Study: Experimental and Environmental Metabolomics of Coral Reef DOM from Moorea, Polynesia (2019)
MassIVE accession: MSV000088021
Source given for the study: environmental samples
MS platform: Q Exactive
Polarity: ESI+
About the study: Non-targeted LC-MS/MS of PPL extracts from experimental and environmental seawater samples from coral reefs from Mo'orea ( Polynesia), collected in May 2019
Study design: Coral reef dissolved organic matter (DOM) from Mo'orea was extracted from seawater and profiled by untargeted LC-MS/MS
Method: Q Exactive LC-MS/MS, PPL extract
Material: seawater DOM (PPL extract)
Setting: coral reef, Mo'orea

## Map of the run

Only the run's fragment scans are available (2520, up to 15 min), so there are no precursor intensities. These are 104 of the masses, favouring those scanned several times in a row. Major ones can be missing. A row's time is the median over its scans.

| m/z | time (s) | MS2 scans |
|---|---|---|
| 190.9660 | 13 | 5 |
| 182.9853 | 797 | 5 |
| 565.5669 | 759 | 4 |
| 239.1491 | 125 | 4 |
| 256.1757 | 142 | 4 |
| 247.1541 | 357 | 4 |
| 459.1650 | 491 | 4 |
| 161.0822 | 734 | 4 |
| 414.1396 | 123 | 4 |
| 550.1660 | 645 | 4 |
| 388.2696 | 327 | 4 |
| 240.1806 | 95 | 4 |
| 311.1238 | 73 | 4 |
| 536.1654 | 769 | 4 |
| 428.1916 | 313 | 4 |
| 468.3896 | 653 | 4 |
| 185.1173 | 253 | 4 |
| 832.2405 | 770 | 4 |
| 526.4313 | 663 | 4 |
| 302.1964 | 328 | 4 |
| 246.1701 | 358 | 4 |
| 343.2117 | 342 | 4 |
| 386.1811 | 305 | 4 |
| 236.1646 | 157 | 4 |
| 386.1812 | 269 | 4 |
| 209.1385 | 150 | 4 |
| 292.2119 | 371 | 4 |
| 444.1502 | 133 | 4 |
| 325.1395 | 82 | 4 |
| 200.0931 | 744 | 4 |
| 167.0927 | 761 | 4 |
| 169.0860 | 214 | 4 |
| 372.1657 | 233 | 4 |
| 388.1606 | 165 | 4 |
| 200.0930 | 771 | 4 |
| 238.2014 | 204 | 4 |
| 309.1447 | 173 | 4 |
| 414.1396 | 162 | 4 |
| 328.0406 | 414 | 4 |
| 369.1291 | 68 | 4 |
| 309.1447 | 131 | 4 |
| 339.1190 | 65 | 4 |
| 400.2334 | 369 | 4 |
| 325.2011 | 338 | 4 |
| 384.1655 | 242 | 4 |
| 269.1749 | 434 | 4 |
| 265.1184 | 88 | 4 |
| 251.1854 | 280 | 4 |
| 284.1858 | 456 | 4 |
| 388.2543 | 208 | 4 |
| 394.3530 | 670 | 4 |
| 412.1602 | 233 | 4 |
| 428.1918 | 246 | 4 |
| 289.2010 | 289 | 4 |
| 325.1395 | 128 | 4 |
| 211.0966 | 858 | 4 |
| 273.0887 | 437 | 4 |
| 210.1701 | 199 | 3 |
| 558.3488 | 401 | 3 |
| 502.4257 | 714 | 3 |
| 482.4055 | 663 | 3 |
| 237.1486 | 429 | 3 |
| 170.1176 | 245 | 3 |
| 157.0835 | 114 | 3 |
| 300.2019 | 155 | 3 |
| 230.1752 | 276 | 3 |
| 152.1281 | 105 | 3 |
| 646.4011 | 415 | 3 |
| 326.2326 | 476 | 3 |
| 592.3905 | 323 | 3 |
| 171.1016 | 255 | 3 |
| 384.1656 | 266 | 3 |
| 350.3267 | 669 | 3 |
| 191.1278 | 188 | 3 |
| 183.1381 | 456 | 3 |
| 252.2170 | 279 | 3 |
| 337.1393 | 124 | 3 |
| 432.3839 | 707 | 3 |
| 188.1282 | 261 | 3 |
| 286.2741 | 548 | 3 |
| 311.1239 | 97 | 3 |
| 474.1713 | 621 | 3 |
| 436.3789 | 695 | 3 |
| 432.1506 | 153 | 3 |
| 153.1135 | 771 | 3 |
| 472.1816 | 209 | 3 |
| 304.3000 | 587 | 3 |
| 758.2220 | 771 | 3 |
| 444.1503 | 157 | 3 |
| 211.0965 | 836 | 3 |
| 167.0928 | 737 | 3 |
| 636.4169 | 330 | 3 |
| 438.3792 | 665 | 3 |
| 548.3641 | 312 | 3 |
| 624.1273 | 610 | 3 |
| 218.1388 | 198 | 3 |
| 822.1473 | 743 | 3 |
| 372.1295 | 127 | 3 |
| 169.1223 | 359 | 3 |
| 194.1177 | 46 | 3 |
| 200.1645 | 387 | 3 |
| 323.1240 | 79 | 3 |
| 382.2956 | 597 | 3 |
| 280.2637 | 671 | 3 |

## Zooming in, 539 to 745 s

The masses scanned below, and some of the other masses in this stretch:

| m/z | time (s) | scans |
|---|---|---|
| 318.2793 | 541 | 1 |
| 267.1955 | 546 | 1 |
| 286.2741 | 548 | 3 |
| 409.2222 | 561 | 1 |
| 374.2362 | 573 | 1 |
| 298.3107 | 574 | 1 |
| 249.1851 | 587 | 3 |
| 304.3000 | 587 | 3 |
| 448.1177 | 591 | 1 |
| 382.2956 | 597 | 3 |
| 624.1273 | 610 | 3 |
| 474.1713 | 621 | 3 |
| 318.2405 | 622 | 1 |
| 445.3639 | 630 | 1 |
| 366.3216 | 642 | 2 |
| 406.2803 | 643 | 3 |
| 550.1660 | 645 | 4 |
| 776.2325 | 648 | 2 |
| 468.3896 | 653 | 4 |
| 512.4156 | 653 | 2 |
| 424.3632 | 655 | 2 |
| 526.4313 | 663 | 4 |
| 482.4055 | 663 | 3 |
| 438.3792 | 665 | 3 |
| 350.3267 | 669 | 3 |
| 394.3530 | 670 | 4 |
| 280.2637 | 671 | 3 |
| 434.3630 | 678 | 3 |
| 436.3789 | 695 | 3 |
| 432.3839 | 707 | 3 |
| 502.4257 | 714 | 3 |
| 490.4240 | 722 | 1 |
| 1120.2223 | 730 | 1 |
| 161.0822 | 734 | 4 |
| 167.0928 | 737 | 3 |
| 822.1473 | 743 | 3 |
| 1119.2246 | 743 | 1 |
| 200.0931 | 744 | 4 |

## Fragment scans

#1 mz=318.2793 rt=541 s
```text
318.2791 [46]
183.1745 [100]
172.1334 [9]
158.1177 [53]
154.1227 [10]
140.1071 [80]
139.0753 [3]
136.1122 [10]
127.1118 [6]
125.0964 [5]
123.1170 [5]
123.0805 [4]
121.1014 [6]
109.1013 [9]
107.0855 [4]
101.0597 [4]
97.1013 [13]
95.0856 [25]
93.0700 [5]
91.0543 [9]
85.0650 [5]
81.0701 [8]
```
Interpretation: Composition C21H36NO+; not identified further.

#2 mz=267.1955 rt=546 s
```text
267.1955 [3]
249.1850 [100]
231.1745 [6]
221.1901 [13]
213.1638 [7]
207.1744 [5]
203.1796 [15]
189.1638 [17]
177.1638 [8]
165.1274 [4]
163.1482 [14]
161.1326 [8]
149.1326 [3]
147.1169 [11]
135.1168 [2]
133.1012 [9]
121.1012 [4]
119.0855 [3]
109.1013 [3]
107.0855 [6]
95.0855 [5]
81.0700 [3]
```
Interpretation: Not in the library, but it fragments like FA 18:2;O offset by -30.0470 = -C2H6. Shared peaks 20, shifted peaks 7. Ion C16H27O3+, neutral C16H26O3. The scaffold is a hypothesis.

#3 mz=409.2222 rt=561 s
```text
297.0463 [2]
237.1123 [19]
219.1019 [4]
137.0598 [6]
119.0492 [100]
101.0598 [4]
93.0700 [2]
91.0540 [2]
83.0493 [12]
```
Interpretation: Likely formula C22H32O7 ([M+H]+, ion C22H33O7+).

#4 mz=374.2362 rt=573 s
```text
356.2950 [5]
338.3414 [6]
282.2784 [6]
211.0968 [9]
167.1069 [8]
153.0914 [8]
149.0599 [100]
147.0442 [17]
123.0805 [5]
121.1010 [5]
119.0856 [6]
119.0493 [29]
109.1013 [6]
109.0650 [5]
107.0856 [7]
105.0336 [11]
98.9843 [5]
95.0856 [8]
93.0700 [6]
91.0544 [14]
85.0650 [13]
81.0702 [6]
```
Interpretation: Precursor ion composition C19H36NO4S+; no structure assigned.

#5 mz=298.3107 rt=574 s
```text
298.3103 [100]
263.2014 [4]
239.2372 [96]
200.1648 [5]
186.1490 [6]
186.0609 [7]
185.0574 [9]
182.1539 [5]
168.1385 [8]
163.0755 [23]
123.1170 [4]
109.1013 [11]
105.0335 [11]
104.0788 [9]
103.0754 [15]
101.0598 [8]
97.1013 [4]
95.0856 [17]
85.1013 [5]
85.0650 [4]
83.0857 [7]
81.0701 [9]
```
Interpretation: Composition C19H40NO+; not identified further.
Possible structures for C19H40NO [M]+ (probability):
- trimethyl(5-oxohexadecyl)azanium, CCCCCCCCCCCC(=O)CCCC[N+](C)(C)C 0.50
- something else 0.50

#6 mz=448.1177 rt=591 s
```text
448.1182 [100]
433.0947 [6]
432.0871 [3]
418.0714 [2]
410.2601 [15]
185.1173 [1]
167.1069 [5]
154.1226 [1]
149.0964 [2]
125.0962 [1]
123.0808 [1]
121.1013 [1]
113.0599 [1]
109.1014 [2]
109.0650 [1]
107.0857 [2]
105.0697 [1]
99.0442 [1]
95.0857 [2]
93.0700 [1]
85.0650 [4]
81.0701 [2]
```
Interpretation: Low-mass fragments fit 167.1069 C10H15O2+, 149.0964 C10H13O+, 107.0857 C8H11+, 95.0857 C7H11+, 85.0650 C5H9O+.

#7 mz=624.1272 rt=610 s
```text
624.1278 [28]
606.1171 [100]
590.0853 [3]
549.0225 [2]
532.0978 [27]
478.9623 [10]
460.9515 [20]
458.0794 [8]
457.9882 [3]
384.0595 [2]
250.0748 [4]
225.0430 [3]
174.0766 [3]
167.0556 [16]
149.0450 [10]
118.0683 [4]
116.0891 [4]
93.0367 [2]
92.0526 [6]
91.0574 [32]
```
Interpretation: The ion is best explained as C28H21F3N7O5S+.

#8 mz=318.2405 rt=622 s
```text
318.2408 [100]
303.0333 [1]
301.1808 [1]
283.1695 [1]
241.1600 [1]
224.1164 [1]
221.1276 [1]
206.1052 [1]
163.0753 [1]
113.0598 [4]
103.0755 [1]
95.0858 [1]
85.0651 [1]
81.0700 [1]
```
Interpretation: Composition C18H33NNaO2+; not identified further. Another ion of the same compound would help confirm this.

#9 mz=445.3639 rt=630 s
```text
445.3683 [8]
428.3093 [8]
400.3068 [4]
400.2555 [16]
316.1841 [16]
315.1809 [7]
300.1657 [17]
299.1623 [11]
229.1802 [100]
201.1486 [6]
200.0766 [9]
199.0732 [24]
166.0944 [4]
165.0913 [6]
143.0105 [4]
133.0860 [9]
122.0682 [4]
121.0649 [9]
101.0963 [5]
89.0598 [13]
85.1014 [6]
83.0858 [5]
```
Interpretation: Composition C24H49N2O5+; not identified further. Another ion of the same compound would help confirm this.

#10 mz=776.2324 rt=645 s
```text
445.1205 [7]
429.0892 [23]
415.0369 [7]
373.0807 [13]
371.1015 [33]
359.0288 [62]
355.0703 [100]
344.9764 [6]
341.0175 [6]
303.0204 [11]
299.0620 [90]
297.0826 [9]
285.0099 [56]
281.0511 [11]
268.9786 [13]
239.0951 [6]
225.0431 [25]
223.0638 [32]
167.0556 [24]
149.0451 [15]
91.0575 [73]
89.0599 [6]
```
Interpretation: Low-mass fragments fit 149.0451 C5H9O5+, 89.0599 C4H9O2+.

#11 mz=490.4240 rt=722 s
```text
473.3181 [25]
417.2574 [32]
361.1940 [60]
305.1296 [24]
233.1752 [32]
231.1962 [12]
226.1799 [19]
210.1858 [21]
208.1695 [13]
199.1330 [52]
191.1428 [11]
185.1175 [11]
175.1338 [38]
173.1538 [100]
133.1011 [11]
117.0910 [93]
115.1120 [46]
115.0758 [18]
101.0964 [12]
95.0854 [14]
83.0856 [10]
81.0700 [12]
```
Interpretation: Low-mass fragments fit 173.1538 C10H21O2+, 117.0910 C6H13O2+, 115.1120 C7H15O+, 115.0758 C6H11O2+, 95.0854 C7H11+.

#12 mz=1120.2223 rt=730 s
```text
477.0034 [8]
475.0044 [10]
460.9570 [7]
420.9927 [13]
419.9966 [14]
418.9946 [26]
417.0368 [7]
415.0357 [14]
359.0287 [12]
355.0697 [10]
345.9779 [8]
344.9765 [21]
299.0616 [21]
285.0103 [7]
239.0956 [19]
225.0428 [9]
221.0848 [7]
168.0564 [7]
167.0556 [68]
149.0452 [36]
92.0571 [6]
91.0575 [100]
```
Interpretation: Likely siloxane background ion.

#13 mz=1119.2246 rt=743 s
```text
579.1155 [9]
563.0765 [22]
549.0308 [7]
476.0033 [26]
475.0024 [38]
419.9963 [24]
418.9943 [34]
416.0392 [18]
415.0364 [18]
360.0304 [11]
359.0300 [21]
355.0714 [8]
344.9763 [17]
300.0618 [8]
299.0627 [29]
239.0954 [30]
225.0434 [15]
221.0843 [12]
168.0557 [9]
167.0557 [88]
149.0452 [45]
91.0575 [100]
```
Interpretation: Likely siloxane background ion.

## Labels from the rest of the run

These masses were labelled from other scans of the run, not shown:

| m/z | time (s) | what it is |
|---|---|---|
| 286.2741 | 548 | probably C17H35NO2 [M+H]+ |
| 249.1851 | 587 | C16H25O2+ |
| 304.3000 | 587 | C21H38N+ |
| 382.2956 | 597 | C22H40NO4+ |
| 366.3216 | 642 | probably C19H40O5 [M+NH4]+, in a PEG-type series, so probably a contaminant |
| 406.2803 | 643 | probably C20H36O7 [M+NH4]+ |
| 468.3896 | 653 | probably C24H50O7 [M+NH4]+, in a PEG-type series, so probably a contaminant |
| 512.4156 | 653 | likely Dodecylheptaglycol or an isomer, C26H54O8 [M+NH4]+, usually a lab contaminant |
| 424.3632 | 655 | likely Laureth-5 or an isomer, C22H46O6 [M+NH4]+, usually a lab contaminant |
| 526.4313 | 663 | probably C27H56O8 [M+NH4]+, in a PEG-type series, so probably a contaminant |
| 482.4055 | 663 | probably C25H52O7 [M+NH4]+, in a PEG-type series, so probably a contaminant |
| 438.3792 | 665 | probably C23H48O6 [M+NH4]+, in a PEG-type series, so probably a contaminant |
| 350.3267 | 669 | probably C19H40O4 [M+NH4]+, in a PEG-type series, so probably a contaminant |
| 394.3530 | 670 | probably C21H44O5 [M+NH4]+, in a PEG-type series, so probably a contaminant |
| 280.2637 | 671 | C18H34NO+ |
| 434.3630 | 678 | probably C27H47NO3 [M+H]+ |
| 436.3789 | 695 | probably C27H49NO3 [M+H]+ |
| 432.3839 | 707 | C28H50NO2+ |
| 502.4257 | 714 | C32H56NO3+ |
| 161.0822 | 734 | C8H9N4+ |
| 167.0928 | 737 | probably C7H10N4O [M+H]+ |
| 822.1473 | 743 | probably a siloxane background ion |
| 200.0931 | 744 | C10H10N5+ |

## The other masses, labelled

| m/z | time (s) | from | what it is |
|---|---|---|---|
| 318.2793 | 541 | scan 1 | C21H36NO+ |
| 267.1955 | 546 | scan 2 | C16H27O3+ |
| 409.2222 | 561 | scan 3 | probably C22H32O7 [M+H]+ |
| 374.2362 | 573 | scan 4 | C19H36NO4S+ |
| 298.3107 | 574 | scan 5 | C19H40NO+ |
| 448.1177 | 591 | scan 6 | unknown |
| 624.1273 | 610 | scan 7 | C28H21F3N7O5S+ |
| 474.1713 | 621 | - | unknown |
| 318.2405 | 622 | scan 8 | probably C18H33NNaO2+ |
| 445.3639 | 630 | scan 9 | probably C24H49N2O5+ |
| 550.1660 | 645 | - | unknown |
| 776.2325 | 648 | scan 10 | unknown |
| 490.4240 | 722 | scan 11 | unknown |
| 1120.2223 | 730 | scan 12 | probably a siloxane background ion |
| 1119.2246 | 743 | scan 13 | probably a siloxane background ion |